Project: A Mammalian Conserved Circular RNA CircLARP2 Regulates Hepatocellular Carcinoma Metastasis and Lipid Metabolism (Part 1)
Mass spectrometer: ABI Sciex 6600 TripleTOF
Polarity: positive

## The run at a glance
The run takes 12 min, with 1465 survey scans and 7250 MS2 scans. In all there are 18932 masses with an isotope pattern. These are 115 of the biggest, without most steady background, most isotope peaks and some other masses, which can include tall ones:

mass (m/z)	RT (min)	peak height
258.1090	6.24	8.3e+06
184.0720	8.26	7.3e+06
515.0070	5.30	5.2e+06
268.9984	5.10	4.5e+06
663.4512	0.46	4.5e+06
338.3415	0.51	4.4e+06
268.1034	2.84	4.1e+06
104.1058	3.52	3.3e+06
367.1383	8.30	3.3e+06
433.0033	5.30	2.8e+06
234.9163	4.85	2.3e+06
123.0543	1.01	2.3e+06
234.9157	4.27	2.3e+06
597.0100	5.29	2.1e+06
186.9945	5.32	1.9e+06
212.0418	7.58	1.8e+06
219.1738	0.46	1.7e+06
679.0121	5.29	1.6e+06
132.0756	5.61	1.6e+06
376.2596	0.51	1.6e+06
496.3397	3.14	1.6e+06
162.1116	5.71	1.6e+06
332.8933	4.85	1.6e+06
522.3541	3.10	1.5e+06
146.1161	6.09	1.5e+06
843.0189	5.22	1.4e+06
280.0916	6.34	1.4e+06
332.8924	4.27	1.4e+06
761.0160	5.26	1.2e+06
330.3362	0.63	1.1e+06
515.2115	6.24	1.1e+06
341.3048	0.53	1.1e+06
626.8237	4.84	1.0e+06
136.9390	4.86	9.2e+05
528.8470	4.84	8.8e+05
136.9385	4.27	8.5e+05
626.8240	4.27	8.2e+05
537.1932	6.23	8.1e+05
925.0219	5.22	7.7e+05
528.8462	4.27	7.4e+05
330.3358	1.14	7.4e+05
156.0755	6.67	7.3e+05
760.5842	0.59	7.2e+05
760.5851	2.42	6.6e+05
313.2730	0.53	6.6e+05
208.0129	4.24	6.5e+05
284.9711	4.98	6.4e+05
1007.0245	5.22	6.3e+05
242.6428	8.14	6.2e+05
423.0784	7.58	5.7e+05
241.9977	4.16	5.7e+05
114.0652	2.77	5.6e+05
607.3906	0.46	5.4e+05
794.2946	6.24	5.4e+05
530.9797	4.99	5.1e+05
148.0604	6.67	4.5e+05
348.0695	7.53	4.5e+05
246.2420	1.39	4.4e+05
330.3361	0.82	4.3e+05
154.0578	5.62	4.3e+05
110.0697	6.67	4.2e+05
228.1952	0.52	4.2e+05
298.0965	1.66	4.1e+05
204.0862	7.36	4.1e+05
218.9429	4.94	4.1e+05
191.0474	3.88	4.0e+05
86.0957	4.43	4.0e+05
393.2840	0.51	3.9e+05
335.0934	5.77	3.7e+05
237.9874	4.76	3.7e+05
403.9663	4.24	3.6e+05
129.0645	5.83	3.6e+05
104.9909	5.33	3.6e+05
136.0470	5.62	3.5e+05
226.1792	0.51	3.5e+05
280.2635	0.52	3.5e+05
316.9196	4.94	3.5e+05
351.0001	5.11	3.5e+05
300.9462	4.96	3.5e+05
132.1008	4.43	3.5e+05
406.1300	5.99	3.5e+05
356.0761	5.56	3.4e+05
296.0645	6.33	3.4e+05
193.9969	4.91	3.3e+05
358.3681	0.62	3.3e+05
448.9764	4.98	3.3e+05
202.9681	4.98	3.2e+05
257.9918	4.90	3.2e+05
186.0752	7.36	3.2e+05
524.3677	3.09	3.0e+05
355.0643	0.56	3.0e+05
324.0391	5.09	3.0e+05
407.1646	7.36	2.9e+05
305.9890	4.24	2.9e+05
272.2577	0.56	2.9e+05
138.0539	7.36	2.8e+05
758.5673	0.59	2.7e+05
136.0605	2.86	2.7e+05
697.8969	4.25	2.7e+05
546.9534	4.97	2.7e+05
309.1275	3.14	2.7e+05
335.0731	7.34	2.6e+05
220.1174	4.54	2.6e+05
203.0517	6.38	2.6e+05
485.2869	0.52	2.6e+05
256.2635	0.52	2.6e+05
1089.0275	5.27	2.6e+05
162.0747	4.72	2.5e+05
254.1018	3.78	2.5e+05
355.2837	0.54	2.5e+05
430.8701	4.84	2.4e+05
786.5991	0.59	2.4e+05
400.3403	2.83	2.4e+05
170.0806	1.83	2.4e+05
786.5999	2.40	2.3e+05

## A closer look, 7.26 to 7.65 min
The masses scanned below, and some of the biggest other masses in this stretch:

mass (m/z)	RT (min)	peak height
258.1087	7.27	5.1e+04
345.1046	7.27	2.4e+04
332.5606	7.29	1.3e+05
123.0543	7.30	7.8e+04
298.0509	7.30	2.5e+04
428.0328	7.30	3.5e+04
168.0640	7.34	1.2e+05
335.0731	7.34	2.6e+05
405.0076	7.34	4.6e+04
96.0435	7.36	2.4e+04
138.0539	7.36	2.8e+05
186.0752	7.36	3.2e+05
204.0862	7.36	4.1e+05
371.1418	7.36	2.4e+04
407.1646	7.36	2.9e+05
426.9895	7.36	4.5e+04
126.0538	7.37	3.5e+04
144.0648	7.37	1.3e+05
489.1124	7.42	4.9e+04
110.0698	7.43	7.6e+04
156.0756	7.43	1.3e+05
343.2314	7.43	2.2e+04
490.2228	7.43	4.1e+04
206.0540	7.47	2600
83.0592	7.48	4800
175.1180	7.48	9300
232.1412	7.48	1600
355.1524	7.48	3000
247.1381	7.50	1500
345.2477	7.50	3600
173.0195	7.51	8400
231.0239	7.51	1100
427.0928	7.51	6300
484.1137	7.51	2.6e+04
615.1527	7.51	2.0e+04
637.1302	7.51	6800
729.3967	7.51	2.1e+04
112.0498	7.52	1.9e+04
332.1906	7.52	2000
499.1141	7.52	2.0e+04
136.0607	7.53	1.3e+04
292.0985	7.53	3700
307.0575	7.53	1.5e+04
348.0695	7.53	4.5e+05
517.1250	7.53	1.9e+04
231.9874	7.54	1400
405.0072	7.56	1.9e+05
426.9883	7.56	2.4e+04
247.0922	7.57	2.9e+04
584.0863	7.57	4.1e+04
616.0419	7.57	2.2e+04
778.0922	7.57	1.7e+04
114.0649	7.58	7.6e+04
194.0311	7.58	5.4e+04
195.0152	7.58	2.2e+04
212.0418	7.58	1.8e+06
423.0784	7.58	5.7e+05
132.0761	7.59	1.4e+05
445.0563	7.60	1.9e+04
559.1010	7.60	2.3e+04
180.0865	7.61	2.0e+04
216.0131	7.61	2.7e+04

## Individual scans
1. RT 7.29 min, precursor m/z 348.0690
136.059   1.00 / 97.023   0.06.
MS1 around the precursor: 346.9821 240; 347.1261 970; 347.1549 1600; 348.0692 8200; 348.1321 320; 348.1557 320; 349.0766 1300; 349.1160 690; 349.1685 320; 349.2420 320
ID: Tentative composition C10H15N5O7P+.

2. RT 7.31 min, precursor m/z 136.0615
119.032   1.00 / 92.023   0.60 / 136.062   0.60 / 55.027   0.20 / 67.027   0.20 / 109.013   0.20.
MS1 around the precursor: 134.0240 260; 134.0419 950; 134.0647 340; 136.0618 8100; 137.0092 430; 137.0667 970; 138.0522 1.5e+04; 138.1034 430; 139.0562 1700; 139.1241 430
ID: The ion is C5H6N5+. This scan alone may not settle the call.

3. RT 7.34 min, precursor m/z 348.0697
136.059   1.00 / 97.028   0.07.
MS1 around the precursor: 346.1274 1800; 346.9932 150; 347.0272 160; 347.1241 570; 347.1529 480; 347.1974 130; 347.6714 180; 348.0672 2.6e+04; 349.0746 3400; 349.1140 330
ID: Tentatively adenosine 5'-monophosphate, Nc1ncnc2c1ncn2C1OC(COP(=O)(O)O)C(O)C1O (C10H14N5O7P, [M+H]+). Likely class: Purine nucleotides.
Peak formulas, by exact mass: 97.028 C5H5O2+; 136.059 C4H10NO4+
Chance of each structure for C10H14N5O7P [M+H]+: adenosine 5'-monophosphate, Nc1ncnc2c1ncn2C1OC(COP(=O)(O)O)C(O)C1O (0.68); 2'-Adenylic acid, Nc1ncnc2c1ncn2C1OC(CO)C(O)C1OP(=O)(O)O (0.04); 3'-AMP, Nc1ncnc2c1ncn2C1OC(CO)C(OP(=O)(O)O)C1O (0.03); something else (0.25)

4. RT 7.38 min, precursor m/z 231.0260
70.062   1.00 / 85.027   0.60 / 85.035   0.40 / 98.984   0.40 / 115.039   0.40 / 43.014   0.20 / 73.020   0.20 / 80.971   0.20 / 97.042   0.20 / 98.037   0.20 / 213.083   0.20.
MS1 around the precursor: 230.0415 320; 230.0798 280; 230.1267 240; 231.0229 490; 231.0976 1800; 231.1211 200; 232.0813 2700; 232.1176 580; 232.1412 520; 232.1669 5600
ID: Tentative composition C5H12O8P+.
Peak formulas, by exact mass: 85.027 C4H5O2+; 98.984 H4O4P+; 115.039 C5H7O3+

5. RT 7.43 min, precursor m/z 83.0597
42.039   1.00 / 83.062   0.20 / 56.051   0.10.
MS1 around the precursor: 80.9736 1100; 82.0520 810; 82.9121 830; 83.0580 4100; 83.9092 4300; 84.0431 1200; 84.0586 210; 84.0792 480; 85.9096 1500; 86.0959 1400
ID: The ion is C4H7N2+. This scan alone may not settle the call. Some main peaks are unassigned, so the spectrum may be mixed.

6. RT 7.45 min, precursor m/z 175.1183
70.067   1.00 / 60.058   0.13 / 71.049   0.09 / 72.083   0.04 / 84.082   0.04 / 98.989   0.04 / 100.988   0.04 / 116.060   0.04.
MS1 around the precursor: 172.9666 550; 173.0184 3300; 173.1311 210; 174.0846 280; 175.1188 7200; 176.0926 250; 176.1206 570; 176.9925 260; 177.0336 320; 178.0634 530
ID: The ion is C6H15N4O2+. This scan alone may not settle the call. Some main peaks are unassigned, so the spectrum may be mixed.

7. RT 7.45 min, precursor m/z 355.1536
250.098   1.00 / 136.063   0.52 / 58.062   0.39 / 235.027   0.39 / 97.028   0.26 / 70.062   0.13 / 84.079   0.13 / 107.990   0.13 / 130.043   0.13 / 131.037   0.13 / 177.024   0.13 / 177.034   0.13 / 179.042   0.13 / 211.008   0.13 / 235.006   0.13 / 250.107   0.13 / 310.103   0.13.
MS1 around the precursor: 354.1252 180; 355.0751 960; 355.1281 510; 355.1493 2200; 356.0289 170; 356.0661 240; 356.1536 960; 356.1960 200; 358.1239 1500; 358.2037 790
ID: The ion is C14H23N6O3S+. Likely class: 5'-deoxyribonucleosides.
Peak formulas, by exact mass: 84.079 C5H10N+; 97.028 C5H5O2+; 130.043 C4H8N3S+; 136.063 C5H6N5+; 250.107 C14H12N5+

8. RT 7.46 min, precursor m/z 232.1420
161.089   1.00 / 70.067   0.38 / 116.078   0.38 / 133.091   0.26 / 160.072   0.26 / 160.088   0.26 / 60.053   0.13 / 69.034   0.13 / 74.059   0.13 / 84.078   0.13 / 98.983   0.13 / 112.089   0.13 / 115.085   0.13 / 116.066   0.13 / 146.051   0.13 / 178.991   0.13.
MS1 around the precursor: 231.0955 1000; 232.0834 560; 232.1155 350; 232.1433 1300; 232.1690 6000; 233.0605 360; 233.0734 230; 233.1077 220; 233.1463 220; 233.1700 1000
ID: Fragments with one fitting formula: 115.085 C5H11N2O+, 74.059 C3H8NO+, 69.034 C4H5O+. The spectrum may be mixed.

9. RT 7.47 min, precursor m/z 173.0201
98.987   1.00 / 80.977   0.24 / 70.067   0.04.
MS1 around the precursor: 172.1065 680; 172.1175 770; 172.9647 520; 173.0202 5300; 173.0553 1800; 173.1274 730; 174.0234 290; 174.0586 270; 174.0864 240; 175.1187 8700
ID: The ion is C3H10O6P+. This scan alone may not settle the call. Some main peaks are unassigned, so the spectrum may be mixed.

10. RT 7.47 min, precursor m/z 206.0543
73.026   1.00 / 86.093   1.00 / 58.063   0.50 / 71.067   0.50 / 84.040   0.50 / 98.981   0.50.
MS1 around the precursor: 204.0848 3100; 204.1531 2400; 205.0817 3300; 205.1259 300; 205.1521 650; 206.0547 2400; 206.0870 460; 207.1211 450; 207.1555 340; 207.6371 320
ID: The ion is C5H14NNaO4P+. This ion alone may not settle the call. Some main peaks are unassigned, so the spectrum may be mixed.

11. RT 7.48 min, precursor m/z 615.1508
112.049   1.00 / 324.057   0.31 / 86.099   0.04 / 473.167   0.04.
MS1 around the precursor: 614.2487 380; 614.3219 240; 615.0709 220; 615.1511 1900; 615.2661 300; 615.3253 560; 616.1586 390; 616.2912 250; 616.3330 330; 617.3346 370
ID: The ion is C20H32N4O16P+. The spectrum may be mixed.

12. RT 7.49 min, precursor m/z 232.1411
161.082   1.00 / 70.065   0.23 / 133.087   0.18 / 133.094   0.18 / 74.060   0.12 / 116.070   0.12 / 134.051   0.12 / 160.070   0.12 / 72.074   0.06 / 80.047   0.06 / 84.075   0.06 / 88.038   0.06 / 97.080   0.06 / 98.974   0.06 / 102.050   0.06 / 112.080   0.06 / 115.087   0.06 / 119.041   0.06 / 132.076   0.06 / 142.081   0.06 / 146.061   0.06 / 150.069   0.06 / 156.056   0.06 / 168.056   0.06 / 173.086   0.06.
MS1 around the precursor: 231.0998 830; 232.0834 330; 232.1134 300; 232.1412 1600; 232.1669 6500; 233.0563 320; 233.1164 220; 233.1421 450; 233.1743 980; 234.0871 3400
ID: Fragments with one fitting formula: 115.087 C5H11N2O+, 74.060 C3H8NO+, 70.065 C4H8N+. Commonly read as 70.065 (proline immonium), though other structures fit. The spectrum may be mixed.

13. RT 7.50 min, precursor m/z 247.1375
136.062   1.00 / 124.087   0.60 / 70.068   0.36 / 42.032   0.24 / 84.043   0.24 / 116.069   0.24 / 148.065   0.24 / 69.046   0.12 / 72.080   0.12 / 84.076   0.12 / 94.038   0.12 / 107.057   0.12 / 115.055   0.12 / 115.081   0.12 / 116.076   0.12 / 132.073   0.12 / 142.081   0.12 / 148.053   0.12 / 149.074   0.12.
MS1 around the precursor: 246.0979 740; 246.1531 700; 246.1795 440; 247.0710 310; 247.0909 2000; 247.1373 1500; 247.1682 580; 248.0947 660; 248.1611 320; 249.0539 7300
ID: Fragments with one fitting formula: 72.080 C4H10N+, 42.032 C2H4N+. The spectrum may be mixed.

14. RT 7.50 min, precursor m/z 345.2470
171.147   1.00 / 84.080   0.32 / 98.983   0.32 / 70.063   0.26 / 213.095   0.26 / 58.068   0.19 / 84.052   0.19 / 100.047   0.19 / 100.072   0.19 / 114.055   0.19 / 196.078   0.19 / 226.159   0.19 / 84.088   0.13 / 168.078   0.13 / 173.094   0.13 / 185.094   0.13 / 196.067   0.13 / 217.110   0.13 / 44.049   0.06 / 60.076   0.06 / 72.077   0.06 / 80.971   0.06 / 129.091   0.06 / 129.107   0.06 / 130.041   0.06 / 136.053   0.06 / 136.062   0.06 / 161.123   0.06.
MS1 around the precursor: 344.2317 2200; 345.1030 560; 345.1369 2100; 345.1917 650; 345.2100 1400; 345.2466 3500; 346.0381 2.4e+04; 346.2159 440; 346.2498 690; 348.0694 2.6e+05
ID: Fragments with one fitting formula: 114.055 C5H8NO2+, 84.080 C5H10N+, 44.049 C2H6N+. Commonly read as 84.080 (lysine or pipecolate immonium), though other structures fit. The spectrum may be mixed.

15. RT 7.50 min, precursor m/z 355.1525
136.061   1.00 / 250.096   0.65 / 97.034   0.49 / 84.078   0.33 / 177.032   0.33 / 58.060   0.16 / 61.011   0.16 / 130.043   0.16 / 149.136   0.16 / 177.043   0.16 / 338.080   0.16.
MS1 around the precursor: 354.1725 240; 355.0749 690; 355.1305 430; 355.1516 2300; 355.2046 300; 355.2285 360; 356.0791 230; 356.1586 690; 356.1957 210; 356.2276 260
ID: Tentatively S-Adenosylmethioninamine, C[S+](CCCN)CC1OC(n2cnc3c(N)ncnc32)C(O)C1O (C14H23N6O3S, [M]+).
Peak formulas, by exact mass: 61.011 C2H5S+; 130.043 C4H8N3S+; 136.061 C5H6N5+; 177.043 C4H9N4O2S+; 250.096 C7H16N5O3S+
Chance of each structure for C14H23N6O3S [M]+: S-Adenosylmethioninamine, C[S+](CCCN)CC1OC(n2cnc3c(N)ncnc32)C(O)C1O (0.51); something else (0.49)

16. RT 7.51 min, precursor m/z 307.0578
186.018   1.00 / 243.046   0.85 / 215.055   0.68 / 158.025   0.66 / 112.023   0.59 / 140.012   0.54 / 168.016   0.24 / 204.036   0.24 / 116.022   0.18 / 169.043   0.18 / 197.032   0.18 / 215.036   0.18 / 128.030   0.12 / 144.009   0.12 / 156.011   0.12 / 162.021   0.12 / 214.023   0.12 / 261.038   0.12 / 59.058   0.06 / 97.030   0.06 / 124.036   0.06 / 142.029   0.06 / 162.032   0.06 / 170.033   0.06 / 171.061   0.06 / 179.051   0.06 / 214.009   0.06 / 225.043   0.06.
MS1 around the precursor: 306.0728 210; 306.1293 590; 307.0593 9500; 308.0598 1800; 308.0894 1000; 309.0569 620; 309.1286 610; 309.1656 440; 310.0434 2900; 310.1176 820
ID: C10H15N2O7S+; most likely C10H14N2O7S as [M+H]+. No structure assigned. Likely class: Carboxylic acids and derivatives.
Peak formulas, by exact mass: 112.023 CH6NO5+; 156.011 C6H6NO2S+; 158.025 C6H8NO2S+; 162.021 C5H8NO3S+; 169.043 C7H9N2OS+; 171.061 C3H11N2O6+; 215.036 C9H11O4S+ (loss of CH4N2O3); 215.055 C9H11O6+ (loss of CH4N2OS); 225.043 C7H13O6S+ (loss of C3H2N2O)

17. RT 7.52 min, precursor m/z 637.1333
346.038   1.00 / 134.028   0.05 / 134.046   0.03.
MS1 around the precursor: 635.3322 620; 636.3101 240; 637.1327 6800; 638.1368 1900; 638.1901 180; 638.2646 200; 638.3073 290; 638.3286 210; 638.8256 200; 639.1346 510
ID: Likely CMP-N-acetyl-beta-neuraminate, CC(=O)NC1C(O)CC(OP(=O)(O)OCC2OC(n3ccc(N)nc3=O)C(O)C2O)(C(=O)O)OC1C(O)C(O)CO (C20H31N4O16P, [M+Na]+). Likely class: Pyrimidine nucleotides. This ion alone may not settle the call.

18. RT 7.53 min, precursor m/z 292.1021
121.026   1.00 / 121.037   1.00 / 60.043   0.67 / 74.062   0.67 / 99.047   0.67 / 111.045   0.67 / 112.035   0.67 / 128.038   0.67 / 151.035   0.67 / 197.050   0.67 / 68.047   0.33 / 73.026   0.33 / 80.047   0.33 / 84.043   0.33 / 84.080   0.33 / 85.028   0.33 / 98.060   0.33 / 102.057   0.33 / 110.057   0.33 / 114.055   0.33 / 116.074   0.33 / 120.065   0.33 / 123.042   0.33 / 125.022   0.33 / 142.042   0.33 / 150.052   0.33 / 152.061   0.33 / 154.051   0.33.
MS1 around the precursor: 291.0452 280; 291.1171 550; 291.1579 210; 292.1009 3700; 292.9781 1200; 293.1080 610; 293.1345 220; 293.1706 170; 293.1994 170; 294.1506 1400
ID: [M+H-H2O]+ of C11H19NO9; a weak lead is N-acetylneuraminate, CC(=O)NC1C(O)CC(O)(C(=O)O)OC1C(O)C(O)CO or something close to it. Some main peaks are unassigned, so the spectrum may be mixed.

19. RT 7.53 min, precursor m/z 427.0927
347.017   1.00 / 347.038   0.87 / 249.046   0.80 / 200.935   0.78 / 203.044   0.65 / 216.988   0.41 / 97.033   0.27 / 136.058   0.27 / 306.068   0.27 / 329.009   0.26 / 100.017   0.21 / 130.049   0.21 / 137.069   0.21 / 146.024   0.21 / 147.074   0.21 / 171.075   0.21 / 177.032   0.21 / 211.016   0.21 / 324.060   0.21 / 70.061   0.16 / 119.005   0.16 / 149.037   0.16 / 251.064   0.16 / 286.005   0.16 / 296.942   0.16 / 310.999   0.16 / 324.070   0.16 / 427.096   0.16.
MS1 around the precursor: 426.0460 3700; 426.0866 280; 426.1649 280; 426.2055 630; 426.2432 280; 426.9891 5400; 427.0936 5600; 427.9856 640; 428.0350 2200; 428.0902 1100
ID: Unknown. The spectrum may be mixed.

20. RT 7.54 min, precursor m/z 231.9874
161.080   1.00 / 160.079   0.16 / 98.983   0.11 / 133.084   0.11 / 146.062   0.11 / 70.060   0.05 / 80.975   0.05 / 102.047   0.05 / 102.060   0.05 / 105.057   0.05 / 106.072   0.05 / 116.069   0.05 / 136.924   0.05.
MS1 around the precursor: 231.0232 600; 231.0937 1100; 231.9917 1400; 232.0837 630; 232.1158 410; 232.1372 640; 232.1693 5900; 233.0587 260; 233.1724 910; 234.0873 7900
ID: Tentative composition C4H8KN3O4P+. This ion alone may not settle the call. Some main peaks are unassigned, so the spectrum may be mixed.

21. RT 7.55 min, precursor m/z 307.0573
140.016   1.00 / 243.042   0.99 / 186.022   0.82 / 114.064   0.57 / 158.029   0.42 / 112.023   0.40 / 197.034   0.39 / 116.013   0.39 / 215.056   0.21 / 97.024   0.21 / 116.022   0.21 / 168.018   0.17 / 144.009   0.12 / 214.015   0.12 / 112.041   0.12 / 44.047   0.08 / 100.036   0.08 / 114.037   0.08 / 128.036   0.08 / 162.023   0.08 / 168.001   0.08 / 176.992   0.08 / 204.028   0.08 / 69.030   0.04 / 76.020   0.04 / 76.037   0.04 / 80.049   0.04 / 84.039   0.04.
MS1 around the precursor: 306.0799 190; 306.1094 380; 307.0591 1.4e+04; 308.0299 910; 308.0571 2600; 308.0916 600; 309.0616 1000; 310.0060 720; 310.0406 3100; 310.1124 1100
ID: C10H15N2O7S+; most likely C10H14N2O7S as [M+H]+. No structure assigned. Likely class: Carboxylic acids and derivatives. This scan alone may not settle the call.
Peak formulas, by exact mass: 76.020 C2H6NS+; 80.049 C5H6N+; 112.023 CH6NO5+; 114.037 C5H8NS+; 140.016 C6H6NOS+; 158.029 C2H8NO7+; 162.023 C5H8NO3S+; 186.022 C7H8NO3S+; 204.028 C10H6NO4+; 214.015 C8H8NO4S+ (loss of C2H7NO3); 243.042 C9H11N2O4S+ (loss of CH2O2 + H2O)

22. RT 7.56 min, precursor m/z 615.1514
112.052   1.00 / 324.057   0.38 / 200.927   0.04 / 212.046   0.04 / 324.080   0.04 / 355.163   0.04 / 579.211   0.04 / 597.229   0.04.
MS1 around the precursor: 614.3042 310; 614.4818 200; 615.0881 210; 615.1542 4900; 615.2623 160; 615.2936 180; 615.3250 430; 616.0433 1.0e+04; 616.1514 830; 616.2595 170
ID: Elutes with scan 17, and together they fit one molecule, C20H31N4O16P, as [M+Na]+ there and [M+H]+ here. Likely CMP-N-acetyl-beta-neuraminate, CC(=O)NC1C(O)CC(OP(=O)(O)OCC2OC(n3ccc(N)nc3=O)C(O)C2O)(C(=O)O)OC1C(O)C(O)CO (C20H31N4O16P, [M+H]+). Likely class: Pyrimidine nucleotides.
Chance of each structure for C20H31N4O16P [M+H]+: CMP-N-acetyl-beta-neuraminate, CC(=O)NC1C(O)CC(OP(=O)(O)OCC2OC(n3ccc(N)nc3=O)C(O)C2O)(C(=O)O)OC1C(O)C(O)CO (0.81); something else (0.19)

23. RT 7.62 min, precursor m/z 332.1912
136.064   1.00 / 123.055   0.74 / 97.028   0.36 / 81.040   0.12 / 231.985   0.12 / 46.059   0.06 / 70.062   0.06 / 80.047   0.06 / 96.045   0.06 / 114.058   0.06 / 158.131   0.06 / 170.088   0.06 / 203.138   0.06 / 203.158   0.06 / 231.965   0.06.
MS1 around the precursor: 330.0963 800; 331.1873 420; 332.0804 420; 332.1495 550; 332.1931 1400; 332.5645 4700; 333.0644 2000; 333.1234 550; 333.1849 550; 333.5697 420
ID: Fragments with one fitting formula: 96.045 C5H6NO+. The spectrum may be mixed.

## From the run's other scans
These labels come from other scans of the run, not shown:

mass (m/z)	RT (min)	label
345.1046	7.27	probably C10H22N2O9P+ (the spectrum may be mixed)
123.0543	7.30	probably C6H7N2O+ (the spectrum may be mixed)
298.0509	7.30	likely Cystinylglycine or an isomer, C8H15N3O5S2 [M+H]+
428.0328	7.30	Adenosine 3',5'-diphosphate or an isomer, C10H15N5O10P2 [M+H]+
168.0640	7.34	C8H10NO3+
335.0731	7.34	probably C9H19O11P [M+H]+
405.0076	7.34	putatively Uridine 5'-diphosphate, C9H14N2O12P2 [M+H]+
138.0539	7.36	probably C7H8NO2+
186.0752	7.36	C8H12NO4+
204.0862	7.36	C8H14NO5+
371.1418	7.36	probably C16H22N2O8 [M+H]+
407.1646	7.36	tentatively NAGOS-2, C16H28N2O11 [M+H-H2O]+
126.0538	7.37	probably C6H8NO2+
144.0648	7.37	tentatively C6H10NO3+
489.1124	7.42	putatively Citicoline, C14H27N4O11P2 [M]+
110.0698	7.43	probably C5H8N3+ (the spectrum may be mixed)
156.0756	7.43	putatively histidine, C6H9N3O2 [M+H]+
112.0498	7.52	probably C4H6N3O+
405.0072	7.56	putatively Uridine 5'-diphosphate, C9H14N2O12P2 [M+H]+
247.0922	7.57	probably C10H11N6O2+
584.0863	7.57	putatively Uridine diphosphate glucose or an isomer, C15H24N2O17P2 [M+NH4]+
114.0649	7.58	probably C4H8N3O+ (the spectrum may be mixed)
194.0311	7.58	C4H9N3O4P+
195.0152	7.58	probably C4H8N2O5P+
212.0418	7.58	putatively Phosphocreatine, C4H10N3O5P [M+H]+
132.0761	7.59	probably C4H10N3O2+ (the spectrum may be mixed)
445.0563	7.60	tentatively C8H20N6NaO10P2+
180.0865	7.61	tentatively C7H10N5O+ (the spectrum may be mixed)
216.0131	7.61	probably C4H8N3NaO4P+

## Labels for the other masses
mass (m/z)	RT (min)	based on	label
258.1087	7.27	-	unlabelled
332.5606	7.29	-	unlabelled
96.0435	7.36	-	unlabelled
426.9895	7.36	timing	probably [M+Na]+ of the molecule that gives 405.0076 (putatively Uridine 5'-diphosphate)
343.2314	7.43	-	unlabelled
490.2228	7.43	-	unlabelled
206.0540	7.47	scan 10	probably C5H14NNaO4P+ (the spectrum may be mixed)
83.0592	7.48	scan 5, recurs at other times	probably C4H7N2+ (the spectrum may be mixed) (perhaps background, or a peak's tail)
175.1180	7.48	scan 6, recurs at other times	probably C6H15N4O2+ (the spectrum may be mixed) (perhaps background, or a peak's tail)
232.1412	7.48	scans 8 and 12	unlabelled
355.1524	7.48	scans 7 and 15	tentatively S-Adenosylmethioninamine, C14H23N6O3S [M]+
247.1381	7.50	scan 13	unlabelled
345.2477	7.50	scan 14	unlabelled
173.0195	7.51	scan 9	probably C3H10O6P+ (the spectrum may be mixed)
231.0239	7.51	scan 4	tentatively C5H12O8P+
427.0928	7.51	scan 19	unlabelled
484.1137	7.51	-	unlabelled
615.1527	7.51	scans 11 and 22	likely CMP-N-acetyl-beta-neuraminate, C20H31N4O16P [M+H]+
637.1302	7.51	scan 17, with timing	probably [M+Na]+ of the molecule that gives 615.1527 (likely CMP-N-acetyl-beta-neuraminate)
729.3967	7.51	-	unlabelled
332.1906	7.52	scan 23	unlabelled
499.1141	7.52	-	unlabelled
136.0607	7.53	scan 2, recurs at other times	probably C5H6N5+ (perhaps background, or a peak's tail)
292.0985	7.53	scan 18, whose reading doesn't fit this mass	unlabelled
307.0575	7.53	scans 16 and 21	probably C10H14N2O7S [M+H]+
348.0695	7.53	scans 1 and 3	tentatively adenosine 5'-monophosphate, C10H14N5O7P [M+H]+
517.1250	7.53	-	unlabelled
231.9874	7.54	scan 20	tentatively C4H8KN3O4P+ (the spectrum may be mixed)
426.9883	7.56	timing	probably [M+Na]+ of the molecule that gives 405.0072 (putatively Uridine 5'-diphosphate)
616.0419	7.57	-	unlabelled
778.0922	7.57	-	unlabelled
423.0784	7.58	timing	probably [2M+H]+ of the molecule that gives 212.0418 (putatively Phosphocreatine)
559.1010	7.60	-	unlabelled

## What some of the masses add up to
- At 7.34 min, 2 masses probably come from one molecule, putatively Uridine 5'-diphosphate (C9H14N2O12P2): 405.0076 [M+H]+ and 426.9895 [M+Na]+.
- At 7.51 min, 2 masses probably come from one molecule, likely CMP-N-acetyl-beta-neuraminate (C20H31N4O16P): 615.1527 [M+H]+ and 637.1302 [M+Na]+.
- At 7.56 min, 2 masses probably come from one molecule, putatively Uridine 5'-diphosphate (C9H14N2O12P2): 405.0072 [M+H]+ and 426.9883 [M+Na]+.
- At 7.58 min, 2 masses probably come from one molecule, putatively Phosphocreatine (C4H10N3O5P): 212.0418 [M+H]+ and 423.0784 [2M+H]+.